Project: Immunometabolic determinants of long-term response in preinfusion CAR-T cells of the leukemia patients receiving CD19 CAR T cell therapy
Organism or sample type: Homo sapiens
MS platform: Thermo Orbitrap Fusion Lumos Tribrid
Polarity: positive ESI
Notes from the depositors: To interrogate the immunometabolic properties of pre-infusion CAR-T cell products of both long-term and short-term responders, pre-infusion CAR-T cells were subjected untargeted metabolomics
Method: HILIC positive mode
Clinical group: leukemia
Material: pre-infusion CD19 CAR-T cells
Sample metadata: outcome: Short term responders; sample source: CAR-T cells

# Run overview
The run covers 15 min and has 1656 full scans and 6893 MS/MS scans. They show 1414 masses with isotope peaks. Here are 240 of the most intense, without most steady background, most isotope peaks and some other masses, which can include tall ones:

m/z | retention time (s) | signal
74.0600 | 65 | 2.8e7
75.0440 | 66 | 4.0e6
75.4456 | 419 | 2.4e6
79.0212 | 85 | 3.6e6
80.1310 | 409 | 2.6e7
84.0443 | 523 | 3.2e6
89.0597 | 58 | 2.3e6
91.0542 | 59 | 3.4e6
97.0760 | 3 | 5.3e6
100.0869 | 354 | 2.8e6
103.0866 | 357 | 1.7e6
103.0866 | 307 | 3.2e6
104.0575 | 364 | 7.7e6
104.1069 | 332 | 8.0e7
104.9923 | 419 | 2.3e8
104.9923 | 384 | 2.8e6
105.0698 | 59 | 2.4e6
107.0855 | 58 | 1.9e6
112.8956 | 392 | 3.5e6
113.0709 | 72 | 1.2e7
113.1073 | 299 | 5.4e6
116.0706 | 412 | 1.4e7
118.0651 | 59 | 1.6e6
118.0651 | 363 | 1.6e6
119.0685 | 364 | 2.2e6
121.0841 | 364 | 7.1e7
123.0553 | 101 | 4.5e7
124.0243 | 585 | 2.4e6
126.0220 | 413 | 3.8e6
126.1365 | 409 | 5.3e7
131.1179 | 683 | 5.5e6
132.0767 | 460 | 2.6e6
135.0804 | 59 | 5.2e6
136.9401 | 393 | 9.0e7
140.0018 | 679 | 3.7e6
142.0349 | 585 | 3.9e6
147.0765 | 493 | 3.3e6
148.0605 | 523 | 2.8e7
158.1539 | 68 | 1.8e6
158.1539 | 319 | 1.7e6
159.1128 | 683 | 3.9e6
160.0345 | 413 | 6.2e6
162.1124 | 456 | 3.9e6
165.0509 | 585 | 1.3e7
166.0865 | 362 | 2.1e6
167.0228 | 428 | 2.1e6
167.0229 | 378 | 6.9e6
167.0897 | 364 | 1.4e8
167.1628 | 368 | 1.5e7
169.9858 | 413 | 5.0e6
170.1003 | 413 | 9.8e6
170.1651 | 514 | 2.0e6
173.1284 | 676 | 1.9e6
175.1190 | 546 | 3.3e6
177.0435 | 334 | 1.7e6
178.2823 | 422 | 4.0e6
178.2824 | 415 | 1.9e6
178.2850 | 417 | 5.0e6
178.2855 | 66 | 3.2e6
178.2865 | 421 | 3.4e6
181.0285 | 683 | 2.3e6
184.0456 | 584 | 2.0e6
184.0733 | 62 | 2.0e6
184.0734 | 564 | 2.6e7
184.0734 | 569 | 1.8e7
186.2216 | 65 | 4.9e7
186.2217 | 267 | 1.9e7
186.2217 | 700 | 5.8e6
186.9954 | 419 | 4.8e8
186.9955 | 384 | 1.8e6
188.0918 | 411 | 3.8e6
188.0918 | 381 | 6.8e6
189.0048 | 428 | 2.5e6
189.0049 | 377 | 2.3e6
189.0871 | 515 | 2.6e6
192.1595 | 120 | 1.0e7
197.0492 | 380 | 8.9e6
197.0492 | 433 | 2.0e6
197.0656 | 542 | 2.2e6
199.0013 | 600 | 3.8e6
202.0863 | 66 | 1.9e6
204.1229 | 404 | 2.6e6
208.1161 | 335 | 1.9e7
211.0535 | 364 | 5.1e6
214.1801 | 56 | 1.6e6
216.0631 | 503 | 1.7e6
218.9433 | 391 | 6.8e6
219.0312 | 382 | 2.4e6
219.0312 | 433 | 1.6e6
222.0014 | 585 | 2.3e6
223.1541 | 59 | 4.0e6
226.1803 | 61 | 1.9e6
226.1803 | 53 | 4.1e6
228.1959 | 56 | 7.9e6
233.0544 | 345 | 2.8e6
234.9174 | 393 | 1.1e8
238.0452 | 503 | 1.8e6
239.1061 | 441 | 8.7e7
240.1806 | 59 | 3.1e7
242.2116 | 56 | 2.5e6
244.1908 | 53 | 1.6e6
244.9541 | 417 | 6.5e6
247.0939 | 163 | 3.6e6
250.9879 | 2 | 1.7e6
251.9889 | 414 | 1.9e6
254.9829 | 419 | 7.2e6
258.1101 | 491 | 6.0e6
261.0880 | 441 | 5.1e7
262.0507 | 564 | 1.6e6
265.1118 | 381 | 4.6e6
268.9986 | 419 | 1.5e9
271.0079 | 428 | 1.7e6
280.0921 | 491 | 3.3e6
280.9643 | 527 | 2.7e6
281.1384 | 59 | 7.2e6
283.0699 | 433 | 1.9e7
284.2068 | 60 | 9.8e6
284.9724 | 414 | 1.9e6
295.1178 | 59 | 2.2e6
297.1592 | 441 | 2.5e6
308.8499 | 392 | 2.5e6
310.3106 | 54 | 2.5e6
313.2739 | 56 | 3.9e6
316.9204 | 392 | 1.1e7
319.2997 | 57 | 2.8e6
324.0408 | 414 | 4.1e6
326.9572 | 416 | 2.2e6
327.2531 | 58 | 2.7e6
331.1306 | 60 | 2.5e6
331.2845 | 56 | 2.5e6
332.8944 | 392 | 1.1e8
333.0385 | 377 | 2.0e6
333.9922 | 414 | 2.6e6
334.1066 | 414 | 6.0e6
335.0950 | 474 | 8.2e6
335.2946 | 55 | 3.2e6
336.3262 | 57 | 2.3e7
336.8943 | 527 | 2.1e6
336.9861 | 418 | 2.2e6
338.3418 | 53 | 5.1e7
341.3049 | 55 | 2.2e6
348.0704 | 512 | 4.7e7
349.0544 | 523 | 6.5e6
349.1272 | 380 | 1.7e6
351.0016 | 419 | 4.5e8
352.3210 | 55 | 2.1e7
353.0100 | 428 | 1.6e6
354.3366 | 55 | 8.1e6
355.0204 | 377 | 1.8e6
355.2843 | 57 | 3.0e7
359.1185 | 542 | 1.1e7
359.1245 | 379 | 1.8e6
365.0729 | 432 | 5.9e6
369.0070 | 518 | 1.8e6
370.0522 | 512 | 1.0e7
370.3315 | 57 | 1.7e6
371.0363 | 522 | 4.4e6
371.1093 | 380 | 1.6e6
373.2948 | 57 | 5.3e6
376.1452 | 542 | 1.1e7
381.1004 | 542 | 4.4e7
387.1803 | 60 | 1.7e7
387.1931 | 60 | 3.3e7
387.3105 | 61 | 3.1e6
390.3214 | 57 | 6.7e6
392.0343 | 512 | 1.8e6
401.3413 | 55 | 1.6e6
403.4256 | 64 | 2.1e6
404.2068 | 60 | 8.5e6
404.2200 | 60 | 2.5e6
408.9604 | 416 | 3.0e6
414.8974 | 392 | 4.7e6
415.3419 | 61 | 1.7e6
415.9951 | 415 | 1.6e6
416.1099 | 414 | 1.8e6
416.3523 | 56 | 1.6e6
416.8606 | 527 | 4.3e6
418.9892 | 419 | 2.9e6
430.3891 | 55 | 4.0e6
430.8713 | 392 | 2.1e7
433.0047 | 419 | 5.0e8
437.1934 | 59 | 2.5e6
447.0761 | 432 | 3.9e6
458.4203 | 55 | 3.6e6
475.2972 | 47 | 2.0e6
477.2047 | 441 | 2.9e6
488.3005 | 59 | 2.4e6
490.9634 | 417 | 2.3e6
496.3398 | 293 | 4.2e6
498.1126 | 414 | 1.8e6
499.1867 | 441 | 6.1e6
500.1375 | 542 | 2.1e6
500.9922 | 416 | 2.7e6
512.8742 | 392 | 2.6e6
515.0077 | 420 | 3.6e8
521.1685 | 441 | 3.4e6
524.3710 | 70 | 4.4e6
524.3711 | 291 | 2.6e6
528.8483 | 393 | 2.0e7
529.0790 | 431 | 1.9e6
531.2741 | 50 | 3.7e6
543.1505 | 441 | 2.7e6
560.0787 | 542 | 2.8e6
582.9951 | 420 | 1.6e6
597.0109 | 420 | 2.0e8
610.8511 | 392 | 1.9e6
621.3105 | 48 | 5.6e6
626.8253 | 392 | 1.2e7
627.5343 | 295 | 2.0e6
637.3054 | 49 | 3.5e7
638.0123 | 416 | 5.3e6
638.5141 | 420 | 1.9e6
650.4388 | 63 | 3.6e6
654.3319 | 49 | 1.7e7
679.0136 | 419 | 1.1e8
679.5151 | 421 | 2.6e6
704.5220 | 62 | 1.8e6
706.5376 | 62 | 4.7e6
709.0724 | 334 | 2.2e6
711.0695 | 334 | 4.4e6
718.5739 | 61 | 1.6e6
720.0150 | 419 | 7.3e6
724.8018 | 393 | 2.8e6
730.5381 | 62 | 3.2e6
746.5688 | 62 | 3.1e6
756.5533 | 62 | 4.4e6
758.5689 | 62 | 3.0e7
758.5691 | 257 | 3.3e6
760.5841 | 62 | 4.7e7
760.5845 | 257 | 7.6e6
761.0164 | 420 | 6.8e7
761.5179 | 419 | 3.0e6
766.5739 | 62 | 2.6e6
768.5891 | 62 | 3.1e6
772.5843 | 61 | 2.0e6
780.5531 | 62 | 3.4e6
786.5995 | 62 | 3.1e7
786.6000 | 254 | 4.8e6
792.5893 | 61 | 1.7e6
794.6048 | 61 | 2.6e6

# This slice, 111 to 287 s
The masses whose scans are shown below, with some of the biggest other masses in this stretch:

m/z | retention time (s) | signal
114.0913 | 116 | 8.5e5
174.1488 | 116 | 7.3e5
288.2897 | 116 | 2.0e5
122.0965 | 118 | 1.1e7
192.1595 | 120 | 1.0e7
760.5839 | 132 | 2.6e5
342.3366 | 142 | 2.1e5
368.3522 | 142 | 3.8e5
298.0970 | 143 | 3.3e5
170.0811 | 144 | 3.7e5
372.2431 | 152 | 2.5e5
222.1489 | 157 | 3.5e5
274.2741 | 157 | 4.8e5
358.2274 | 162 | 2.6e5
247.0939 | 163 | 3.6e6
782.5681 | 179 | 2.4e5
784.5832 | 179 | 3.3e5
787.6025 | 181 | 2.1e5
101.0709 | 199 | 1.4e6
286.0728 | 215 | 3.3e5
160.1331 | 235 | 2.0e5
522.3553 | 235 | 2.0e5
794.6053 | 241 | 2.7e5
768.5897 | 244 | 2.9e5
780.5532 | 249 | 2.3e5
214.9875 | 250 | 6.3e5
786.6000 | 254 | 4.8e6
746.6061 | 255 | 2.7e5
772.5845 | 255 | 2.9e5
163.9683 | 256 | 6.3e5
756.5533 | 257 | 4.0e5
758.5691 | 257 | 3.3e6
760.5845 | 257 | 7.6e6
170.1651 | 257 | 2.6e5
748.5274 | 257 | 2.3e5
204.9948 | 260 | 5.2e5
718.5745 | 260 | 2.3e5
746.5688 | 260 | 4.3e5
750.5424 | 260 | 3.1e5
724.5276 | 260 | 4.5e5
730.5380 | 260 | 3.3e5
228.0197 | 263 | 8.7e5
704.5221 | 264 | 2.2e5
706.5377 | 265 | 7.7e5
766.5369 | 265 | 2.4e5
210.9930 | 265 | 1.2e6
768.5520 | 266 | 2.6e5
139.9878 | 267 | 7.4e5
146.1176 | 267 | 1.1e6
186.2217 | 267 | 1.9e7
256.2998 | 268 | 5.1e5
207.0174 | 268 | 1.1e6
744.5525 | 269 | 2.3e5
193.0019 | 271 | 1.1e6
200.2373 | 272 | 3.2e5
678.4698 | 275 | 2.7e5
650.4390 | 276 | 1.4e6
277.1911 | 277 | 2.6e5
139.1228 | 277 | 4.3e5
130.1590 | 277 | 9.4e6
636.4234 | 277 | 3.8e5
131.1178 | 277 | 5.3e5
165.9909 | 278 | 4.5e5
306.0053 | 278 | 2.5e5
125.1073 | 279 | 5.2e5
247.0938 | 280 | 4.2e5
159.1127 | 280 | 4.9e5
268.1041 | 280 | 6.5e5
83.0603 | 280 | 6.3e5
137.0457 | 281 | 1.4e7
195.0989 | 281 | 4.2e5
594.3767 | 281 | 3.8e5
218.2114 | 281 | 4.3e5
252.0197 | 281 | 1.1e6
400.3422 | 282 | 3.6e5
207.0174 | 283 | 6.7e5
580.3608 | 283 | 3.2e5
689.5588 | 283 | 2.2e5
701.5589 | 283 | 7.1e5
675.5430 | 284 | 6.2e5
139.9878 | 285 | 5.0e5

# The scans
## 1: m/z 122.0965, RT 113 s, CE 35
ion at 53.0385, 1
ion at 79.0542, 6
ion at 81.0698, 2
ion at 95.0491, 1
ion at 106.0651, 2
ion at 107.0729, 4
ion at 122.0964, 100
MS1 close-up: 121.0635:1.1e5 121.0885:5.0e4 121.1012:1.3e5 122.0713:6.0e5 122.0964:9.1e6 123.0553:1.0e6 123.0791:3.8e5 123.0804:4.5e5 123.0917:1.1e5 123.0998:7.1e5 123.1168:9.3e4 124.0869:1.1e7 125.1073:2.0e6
The ion is C8H12N+. Class: Pyridines and derivatives.
Assigned peaks: 53.0385 C4H5+ | 79.0542 C6H7+ | 81.0698 C6H9+ | 106.0651 C7H8N+ | 107.0729 C7H9N+• | 122.0964 precursor

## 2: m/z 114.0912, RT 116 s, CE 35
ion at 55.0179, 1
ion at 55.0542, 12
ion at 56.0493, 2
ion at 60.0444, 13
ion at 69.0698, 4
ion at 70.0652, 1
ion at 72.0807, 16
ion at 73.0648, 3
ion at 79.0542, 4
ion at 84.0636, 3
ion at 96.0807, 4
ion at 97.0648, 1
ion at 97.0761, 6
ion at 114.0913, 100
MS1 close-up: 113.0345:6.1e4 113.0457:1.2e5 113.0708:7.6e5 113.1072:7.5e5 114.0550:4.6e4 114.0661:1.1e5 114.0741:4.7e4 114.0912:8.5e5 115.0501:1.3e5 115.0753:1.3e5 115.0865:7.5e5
The ion is C6H12NO+.
Assigned peaks: 55.0179 C3H3O+ | 55.0542 C4H7+ | 56.0493 C3H6N+ | 60.0444 C2H6NO+ | 69.0698 C5H9+ | 70.0652 C4H8N+ | 72.0807 C4H10N+ | 73.0648 C4H9O+ | 79.0542 C6H7+ | 96.0807 C6H10N+ | 97.0648 C6H9O+ | 114.0913 precursor

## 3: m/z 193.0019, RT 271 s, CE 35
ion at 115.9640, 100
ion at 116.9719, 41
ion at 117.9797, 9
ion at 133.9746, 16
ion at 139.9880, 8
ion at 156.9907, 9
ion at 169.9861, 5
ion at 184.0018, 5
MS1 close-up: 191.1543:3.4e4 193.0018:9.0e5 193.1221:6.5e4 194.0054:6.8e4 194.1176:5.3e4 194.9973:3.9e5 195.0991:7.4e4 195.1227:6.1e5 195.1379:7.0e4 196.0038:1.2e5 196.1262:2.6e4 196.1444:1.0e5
Reads as inorganic or metal-containing ion.

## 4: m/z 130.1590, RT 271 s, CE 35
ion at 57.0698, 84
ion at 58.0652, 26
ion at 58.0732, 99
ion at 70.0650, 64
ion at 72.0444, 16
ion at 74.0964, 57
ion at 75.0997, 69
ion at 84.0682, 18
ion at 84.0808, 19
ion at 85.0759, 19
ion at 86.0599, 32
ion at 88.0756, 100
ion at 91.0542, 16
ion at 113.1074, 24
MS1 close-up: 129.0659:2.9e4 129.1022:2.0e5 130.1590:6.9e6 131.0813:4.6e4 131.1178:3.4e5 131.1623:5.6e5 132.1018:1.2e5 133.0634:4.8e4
The ion is C8H20N+. May be an in-source fragment. Some main peaks are unassigned, so the spectrum may be mixed.

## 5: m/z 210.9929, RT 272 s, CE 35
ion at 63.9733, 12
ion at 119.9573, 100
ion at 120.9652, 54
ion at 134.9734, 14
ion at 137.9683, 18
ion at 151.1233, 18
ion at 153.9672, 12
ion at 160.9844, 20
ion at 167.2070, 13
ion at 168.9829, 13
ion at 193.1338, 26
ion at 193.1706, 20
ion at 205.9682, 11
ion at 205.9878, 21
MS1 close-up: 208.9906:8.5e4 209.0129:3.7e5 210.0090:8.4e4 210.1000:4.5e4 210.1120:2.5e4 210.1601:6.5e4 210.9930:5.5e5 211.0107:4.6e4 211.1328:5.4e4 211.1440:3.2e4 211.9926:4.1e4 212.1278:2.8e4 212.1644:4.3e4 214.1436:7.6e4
Reads as inorganic or metal-containing ion.

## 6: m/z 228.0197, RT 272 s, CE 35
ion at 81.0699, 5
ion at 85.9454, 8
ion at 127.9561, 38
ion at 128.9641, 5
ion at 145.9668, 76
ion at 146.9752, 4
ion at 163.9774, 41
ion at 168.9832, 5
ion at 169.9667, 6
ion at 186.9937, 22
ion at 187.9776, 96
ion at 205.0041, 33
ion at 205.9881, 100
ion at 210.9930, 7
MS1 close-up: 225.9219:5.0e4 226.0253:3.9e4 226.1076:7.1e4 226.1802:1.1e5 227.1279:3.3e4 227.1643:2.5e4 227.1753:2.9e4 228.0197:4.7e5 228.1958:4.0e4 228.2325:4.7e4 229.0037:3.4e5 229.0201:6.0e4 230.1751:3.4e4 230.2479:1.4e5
Reads as inorganic or metal-containing ion.

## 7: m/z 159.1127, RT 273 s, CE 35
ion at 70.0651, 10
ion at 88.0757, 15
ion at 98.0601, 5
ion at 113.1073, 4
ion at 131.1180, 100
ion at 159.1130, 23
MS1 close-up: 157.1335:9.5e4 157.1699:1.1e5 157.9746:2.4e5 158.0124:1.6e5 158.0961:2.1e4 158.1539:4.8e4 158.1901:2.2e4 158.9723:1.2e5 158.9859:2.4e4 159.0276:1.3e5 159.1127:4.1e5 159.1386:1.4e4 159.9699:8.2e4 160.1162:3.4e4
Likely 4-(2-hydroxyethyl)piperazine-1-carbaldehyde, O=CN1CCN(CCO)CC1 (C7H14N2O2, [M+H]+).
Assigned peaks: 70.0651 C4H8N+ | 88.0757 C4H10NO+ | 98.0601 C5H8NO+ | 113.1073 C6H13N2+ | 131.1180 C6H15N2O+ | 159.1130 precursor
Structure candidates for C7H14N2O2 [M+H]+, most likely first: 4-(2-hydroxyethyl)piperazine-1-carbaldehyde, O=CN1CCN(CCO)CC1: 0.73 | 1-(2-hydroxyethyl)-3-methylpiperazin-2-one, CC1NCCN(CCO)C1=O: 0.03 | none of these: 0.24

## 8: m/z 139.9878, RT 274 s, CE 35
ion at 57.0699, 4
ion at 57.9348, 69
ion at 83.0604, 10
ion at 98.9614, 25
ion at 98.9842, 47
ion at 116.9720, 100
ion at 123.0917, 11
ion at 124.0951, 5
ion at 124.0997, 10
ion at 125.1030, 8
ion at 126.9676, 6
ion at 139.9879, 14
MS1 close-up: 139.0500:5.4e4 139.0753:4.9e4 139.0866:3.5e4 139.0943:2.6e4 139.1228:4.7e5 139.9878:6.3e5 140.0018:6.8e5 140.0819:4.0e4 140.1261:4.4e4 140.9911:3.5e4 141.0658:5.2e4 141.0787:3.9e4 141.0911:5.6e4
No annotation. The spectrum may be mixed.

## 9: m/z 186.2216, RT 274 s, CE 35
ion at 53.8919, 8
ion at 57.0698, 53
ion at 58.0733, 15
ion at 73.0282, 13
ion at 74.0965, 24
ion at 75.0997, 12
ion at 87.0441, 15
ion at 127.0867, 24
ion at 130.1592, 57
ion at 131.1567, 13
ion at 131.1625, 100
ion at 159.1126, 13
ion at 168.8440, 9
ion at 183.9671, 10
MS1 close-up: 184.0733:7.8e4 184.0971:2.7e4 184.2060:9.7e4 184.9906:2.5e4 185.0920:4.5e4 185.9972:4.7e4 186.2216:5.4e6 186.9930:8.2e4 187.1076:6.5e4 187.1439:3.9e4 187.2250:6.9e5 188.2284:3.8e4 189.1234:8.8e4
The ion is C12H28N+. Some main peaks are unassigned, so the spectrum may be mixed.

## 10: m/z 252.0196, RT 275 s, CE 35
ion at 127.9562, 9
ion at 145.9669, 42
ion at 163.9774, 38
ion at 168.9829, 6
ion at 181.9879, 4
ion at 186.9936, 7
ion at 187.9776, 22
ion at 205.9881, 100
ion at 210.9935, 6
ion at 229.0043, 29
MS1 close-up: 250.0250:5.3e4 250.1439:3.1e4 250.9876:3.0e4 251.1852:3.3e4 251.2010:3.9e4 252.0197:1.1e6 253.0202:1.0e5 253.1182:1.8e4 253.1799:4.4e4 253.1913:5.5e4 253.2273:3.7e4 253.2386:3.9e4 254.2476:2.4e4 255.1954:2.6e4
Reads as inorganic or metal-containing ion.

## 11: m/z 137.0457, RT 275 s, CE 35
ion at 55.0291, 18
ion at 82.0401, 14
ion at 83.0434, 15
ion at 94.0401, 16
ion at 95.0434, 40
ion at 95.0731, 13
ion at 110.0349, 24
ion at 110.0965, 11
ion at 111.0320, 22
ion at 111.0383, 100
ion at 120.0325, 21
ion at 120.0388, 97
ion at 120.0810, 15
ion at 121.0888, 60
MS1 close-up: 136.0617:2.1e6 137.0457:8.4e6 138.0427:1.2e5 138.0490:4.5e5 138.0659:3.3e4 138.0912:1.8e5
Likely formula C5H4N4O ([M+H]+, ion C5H5N4O+). Some main peaks are unassigned, so the spectrum may be mixed.

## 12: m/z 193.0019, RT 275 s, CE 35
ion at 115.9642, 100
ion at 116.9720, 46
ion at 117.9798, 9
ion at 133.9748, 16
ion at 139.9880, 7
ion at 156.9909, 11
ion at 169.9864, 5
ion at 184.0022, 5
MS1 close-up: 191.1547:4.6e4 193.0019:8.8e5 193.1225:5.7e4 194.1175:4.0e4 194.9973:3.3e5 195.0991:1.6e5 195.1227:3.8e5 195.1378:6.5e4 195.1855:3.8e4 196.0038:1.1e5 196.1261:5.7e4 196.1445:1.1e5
Reads as inorganic or metal-containing ion.

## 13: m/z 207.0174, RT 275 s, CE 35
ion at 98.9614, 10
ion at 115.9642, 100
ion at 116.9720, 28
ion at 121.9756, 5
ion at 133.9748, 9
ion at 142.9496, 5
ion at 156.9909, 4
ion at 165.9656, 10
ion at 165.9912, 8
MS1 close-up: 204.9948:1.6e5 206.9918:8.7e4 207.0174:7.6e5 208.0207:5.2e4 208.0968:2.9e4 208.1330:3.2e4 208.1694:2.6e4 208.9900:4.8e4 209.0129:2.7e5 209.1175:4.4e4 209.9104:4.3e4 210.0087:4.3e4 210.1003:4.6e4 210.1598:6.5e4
Reads as inorganic or metal-containing ion.

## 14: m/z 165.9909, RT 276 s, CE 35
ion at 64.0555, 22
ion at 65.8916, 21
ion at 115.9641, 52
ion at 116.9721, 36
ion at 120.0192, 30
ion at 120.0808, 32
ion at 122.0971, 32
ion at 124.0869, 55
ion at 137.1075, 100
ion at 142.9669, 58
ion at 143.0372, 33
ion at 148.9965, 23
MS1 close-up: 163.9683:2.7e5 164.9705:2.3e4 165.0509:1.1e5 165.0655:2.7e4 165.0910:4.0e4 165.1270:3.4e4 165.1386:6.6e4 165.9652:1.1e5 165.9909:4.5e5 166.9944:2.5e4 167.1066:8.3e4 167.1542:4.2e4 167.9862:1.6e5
Unknown.

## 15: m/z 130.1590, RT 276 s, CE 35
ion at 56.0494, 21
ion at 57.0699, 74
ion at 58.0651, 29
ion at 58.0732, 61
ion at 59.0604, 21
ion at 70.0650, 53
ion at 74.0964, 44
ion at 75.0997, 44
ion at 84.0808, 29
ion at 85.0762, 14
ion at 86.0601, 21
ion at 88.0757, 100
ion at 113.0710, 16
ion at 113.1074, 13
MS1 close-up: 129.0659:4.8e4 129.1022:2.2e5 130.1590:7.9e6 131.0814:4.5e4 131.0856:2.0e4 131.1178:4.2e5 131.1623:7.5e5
The ion is C8H20N+. May be an in-source fragment. Some main peaks are unassigned, so the spectrum may be mixed.

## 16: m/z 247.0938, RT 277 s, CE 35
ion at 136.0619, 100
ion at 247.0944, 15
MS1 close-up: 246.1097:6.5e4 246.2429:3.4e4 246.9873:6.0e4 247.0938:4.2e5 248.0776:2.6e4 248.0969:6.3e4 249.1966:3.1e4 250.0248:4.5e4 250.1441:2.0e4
The ion is C10H11N6O2+. A better scan would help confirm this.
Assigned peaks: 136.0619 C5H6N5+ | 247.0944 precursor
Structure candidates for C10H10N6O2 [M+H]+, most likely first: Nc1ncnc2c1ncn2C1CCC(=O)NC1=O (in silico): 0.08 | O=C1CCC(C(=O)Nc2ncnc3nc[nH]c23)N1 (in silico): 0.04 | none of these: 0.88

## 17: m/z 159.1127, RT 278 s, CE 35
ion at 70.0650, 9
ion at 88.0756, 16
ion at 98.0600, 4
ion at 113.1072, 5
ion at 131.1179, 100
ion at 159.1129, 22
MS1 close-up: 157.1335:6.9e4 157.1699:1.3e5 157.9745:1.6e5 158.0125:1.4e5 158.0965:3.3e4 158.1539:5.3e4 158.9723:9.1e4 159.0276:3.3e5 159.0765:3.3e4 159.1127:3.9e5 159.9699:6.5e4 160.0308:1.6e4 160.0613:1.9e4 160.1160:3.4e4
Likely 4-(2-hydroxyethyl)piperazine-1-carbaldehyde, O=CN1CCN(CCO)CC1 (C7H14N2O2, [M+H]+). The spectrum may be mixed.
Assigned peaks: 70.0650 C4H8N+ | 88.0756 C4H10NO+ | 98.0600 C5H8NO+ | 113.1072 C6H13N2+ | 131.1179 C6H15N2O+ | 159.1129 precursor
Structure candidates for C7H14N2O2 [M+H]+, most likely first: 4-(2-hydroxyethyl)piperazine-1-carbaldehyde, O=CN1CCN(CCO)CC1: 0.74 | 1-(2-hydroxyethyl)-3-methylpiperazin-2-one, CC1NCCN(CCO)C1=O: 0.03 | none of these: 0.23

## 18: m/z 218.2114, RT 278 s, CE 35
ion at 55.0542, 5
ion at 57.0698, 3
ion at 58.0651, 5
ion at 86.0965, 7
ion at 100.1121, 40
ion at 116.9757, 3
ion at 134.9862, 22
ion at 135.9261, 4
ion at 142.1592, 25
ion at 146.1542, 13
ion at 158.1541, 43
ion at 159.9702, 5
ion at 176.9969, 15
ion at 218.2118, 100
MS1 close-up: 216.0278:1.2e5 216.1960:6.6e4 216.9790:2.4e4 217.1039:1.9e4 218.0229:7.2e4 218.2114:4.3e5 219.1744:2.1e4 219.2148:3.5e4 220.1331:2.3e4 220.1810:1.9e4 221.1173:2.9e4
Likely formula C12H27NO2 ([M+H]+, ion C12H28NO2+).
Assigned peaks: 55.0542 C4H7+ | 57.0698 C4H9+ | 58.0651 C3H8N+ | 86.0965 C5H12N+ | 100.1121 C6H14N+ | 142.1592 C9H20N+ | 146.1542 C8H20NO+ | 158.1541 C9H20NO+ | 218.2118 precursor
Structure candidates for C12H27NO2 [M+H]+, most likely first: 4-[butyl(3-hydroxybutyl)amino]butan-2-ol, CCCCN(CCC(C)O)CCC(C)O: 0.33 | none of these: 0.67

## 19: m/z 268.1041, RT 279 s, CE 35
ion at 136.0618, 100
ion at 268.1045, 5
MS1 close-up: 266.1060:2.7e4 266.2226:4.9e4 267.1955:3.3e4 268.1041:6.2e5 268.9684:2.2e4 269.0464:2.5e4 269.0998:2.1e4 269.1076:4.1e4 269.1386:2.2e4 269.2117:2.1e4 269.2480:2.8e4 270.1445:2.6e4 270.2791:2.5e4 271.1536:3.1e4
Best ion formula, uncertain: C10H14N5O4+.
Assigned peaks: 136.0618 C5H6N5+ | 268.1045 precursor
Structure candidates for C10H13N5O4 [M+H]+, most likely first: 2-(hydroxymethyl)-5-(2-imino-1H-purin-9-yl)oxolane-3,4-diol, N=c1nc2c(c[nH]1)ncn2C1OC(CO)C(O)C1O: 0.24 | Adenosine, Nc1ncnc2c1ncn2C1OC(CO)C(O)C1O: 0.07 | Nc1nncc2c1ncn2C1OC(CO)C(O)C1O: 0.06 | 2-(6-aminopurin-9-yl)-5-methoxyoxolane-3,4-diol, COC1OC(n2cnc3c(N)ncnc32)C(O)C1O: 0.06 | 2-(6-aminopurin-9-yl)oxane-3,4,5-triol, Nc1ncnc2c1ncn2C1OCC(O)C(O)C1O: 0.04 | none of these: 0.53

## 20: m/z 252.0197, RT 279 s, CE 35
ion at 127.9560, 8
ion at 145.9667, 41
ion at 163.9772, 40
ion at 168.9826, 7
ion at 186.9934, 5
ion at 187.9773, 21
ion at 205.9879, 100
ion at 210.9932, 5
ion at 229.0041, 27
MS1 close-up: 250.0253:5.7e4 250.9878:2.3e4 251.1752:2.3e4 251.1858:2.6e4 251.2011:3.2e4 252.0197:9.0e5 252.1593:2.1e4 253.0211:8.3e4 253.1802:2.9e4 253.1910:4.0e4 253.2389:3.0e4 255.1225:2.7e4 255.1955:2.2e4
Reads as inorganic or metal-containing ion.

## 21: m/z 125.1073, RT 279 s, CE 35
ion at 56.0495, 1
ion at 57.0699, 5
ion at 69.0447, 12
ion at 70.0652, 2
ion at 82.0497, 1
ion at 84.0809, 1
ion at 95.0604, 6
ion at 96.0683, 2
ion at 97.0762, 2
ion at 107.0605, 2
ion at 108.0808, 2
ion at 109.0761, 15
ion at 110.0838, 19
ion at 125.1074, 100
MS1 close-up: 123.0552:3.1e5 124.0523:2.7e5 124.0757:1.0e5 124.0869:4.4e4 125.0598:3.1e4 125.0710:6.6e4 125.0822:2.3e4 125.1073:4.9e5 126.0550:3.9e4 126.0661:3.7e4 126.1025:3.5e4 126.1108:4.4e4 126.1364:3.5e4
The ion is C7H13N2+.
Assigned peaks: 56.0495 C3H6N+ | 57.0699 C4H9+ | 69.0447 C3H5N2+ | 70.0652 C4H8N+ | 84.0809 C5H10N+ | 95.0604 C5H7N2+ | 97.0762 C5H9N2+ | 108.0808 C7H10N+ | 109.0761 C6H9N2+ | 125.1074 precursor

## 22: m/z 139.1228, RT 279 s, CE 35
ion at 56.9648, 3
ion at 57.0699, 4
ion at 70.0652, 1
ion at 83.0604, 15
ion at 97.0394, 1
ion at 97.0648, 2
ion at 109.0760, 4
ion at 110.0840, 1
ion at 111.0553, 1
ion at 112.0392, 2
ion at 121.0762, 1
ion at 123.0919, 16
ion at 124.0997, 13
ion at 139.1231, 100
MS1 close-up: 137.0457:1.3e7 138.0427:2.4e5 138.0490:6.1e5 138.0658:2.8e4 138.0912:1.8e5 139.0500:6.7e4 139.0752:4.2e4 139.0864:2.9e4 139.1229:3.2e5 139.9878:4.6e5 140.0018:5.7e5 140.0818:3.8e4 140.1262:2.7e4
The ion is C8H15N2+.
Assigned peaks: 57.0699 C4H9+ | 70.0652 C4H8N+ | 83.0604 C4H7N2+ | 109.0760 C6H9N2+ | 123.0919 C7H11N2+ | 139.1231 precursor

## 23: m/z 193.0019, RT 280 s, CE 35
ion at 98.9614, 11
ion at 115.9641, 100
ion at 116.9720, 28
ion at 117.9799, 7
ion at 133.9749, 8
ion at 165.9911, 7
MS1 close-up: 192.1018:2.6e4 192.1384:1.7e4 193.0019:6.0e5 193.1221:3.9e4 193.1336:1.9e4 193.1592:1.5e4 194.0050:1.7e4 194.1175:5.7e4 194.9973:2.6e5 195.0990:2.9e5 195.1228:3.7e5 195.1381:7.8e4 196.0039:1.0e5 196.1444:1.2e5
Reads as inorganic or metal-containing ion.

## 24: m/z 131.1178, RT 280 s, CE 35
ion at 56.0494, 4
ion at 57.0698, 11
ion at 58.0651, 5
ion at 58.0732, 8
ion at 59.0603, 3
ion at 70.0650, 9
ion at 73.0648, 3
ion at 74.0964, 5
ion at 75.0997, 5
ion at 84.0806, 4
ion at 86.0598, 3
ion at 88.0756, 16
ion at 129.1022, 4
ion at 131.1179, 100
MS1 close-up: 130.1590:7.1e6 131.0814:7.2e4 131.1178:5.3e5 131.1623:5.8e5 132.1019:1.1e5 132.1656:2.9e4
The ion is C6H15N2O+. May be an in-source fragment.
Assigned peaks: 56.0494 C3H6N+ | 57.0698 C4H9+ | 58.0651 C3H8N+ | 59.0603 C2H7N2+ | 70.0650 C4H8N+ | 73.0648 C4H9O+ | 74.0964 C4H12N+ | 84.0806 C5H10N+ | 86.0598 C4H8NO+ | 88.0756 C4H10NO+ | 131.1179 precursor

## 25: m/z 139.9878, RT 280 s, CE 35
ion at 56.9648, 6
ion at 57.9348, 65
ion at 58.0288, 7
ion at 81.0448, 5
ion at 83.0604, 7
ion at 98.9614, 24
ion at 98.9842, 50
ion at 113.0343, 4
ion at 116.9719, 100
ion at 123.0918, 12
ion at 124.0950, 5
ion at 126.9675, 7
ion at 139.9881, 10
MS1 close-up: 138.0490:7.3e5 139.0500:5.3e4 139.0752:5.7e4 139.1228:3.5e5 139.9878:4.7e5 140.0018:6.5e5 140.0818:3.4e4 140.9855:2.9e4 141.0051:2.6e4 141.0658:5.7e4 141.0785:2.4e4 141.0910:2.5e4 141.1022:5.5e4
Reads as inorganic or metal-containing ion. A better scan would help confirm this. The spectrum may be mixed.

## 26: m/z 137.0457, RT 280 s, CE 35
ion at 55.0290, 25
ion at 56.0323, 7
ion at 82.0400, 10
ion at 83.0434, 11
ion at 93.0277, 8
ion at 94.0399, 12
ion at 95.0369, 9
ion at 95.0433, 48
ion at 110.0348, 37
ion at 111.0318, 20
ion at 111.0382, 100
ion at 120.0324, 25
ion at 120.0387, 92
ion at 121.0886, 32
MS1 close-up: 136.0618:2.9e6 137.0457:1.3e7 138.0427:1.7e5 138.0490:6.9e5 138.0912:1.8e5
The ion is C5H5N4O+. Some main peaks are unassigned, so the spectrum may be mixed.

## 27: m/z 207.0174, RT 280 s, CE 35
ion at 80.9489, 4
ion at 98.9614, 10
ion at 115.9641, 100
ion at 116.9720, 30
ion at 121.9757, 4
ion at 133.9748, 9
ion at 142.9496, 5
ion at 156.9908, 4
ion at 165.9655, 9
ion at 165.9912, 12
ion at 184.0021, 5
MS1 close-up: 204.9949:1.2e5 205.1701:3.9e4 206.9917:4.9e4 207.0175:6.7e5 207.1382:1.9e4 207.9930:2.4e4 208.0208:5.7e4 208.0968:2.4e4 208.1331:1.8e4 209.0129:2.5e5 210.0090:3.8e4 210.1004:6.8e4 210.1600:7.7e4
Reads as inorganic or metal-containing ion.

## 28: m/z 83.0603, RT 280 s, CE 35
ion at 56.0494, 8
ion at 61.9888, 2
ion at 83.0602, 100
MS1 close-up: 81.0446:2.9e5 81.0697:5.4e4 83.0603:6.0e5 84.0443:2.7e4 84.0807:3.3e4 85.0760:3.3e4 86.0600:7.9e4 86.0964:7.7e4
Likely formula C4H6N2 ([M+H]+, ion C4H7N2+). A better scan would help confirm this.
Assigned peaks: 56.0494 C3H6N+ | 83.0602 precursor
Structure candidates for C4H6N2 [M+H]+, most likely first: Fomepizole, Cc1cn[nH]c1: 0.29 | 1-Methylimidazole, Cn1ccnc1: 0.08 | 4-methylimidazole, Cc1cnc[nH]1: 0.06 | none of these: 0.57

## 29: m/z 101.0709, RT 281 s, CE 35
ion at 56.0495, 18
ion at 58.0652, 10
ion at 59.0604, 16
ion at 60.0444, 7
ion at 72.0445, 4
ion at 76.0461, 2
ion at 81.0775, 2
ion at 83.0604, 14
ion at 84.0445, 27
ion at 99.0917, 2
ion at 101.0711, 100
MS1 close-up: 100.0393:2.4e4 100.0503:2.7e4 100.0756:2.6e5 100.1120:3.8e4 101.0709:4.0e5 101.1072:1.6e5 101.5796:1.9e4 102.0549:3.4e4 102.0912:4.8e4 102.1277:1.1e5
Likely formula C4H8N2O ([M+H]+, ion C4H9N2O+).
Assigned peaks: 56.0495 C3H6N+ | 58.0652 C3H8N+ | 59.0604 C2H7N2+ | 60.0444 C2H6NO+ | 72.0445 C3H6NO+ | 83.0604 C4H7N2+ | 84.0445 C4H6NO+ | 101.0711 precursor

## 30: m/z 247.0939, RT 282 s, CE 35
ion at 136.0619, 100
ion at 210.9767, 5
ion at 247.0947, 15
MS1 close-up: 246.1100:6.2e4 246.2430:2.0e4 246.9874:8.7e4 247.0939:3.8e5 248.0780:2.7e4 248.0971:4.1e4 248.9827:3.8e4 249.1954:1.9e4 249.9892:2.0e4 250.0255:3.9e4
Likely formula C10H10N6O2 ([M+H]+, ion C10H11N6O2+). A better scan would help confirm this.
Assigned peaks: 136.0619 C5H6N5+ | 247.0947 precursor
Structure candidates for C10H10N6O2 [M+H]+, most likely first: Nc1ncnc2c1ncn2C1CCC(=O)NC1=O (in silico): 0.11 | none of these: 0.89

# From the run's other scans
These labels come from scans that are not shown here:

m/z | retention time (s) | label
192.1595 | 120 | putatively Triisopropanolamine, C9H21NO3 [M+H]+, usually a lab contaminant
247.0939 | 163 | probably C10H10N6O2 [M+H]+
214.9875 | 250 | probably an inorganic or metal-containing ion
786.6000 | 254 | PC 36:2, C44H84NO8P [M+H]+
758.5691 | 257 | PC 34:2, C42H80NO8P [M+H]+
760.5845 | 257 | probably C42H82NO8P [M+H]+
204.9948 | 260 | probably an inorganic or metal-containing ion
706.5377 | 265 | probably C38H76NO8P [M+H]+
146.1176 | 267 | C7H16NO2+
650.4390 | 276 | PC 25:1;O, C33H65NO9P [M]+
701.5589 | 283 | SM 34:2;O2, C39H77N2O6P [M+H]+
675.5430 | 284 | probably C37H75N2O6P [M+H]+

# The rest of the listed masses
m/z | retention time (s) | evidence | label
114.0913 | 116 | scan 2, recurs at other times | C6H12NO+ (perhaps background, or a peak's tail)
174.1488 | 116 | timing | probably [M+H-H2O]+ of the molecule that gives 192.1595 (putatively Triisopropanolamine), usually a lab contaminant
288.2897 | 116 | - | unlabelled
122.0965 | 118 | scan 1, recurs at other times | C8H12N+ (perhaps background, or a peak's tail)
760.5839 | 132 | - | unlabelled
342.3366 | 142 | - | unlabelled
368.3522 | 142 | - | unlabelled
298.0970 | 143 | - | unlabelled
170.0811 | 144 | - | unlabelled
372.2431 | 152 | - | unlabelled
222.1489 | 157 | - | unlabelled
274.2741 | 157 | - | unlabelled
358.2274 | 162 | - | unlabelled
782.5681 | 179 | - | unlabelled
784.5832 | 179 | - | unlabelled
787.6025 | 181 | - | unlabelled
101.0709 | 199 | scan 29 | probably C4H8N2O [M+H]+
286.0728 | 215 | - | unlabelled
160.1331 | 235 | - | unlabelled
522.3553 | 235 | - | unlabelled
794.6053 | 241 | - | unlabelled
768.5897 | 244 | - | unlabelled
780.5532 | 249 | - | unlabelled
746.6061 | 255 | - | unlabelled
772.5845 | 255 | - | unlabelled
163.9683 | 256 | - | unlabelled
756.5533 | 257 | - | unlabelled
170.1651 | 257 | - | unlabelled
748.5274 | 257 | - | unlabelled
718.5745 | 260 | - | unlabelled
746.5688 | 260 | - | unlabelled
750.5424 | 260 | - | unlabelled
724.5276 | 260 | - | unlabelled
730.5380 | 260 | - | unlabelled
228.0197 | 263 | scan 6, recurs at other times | probably an inorganic or metal-containing ion (perhaps background, or a peak's tail)
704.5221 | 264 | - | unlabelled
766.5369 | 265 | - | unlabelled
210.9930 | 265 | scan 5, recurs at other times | probably an inorganic or metal-containing ion (perhaps background, or a peak's tail)
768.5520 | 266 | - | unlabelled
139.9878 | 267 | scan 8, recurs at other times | unlabelled (perhaps background, or a peak's tail)
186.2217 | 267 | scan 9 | probably C12H28N+ (the spectrum may be mixed)
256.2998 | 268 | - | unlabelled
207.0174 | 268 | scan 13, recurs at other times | probably an inorganic or metal-containing ion (perhaps background, or a peak's tail)
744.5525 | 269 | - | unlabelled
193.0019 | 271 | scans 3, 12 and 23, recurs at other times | probably an inorganic or metal-containing ion (perhaps background, or a peak's tail)
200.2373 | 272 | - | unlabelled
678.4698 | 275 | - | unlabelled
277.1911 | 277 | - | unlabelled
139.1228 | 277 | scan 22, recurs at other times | C8H15N2+ (perhaps background, or a peak's tail)
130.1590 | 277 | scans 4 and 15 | probably C8H20N+ (the spectrum may be mixed)
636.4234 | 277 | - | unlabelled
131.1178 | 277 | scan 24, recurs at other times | C6H15N2O+ (perhaps background, or a peak's tail)
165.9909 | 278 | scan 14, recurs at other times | unlabelled (perhaps background, or a peak's tail)
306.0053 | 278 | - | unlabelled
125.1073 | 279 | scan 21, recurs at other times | C7H13N2+ (perhaps background, or a peak's tail)
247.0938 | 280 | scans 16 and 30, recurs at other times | probably C10H10N6O2 [M+H]+ (perhaps background, or a peak's tail)
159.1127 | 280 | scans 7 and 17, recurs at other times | likely 4-(2-hydroxyethyl)piperazine-1-carbaldehyde, C7H14N2O2 [M+H]+, usually a lab contaminant (perhaps background, or a peak's tail)
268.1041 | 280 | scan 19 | tentatively C10H14N5O4+
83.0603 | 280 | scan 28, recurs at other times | probably C4H6N2 [M+H]+ (perhaps background, or a peak's tail)
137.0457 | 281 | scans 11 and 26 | probably C5H4N4O [M+H]+ (the spectrum may be mixed)
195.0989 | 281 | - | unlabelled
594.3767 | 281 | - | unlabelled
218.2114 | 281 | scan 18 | probably C12H27NO2 [M+H]+
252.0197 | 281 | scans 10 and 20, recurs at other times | probably an inorganic or metal-containing ion (perhaps background, or a peak's tail)
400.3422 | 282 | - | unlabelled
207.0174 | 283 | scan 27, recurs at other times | probably an inorganic or metal-containing ion (perhaps background, or a peak's tail)
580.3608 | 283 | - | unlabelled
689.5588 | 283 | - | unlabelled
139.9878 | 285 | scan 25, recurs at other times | probably an inorganic or metal-containing ion (perhaps background, or a peak's tail)

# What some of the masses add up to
- At 120 s, 2 masses probably come from one molecule, putatively Triisopropanolamine (C9H21NO3), usually a lab contaminant: 192.1595 [M+H]+ and 174.1488 [M+H-H2O]+.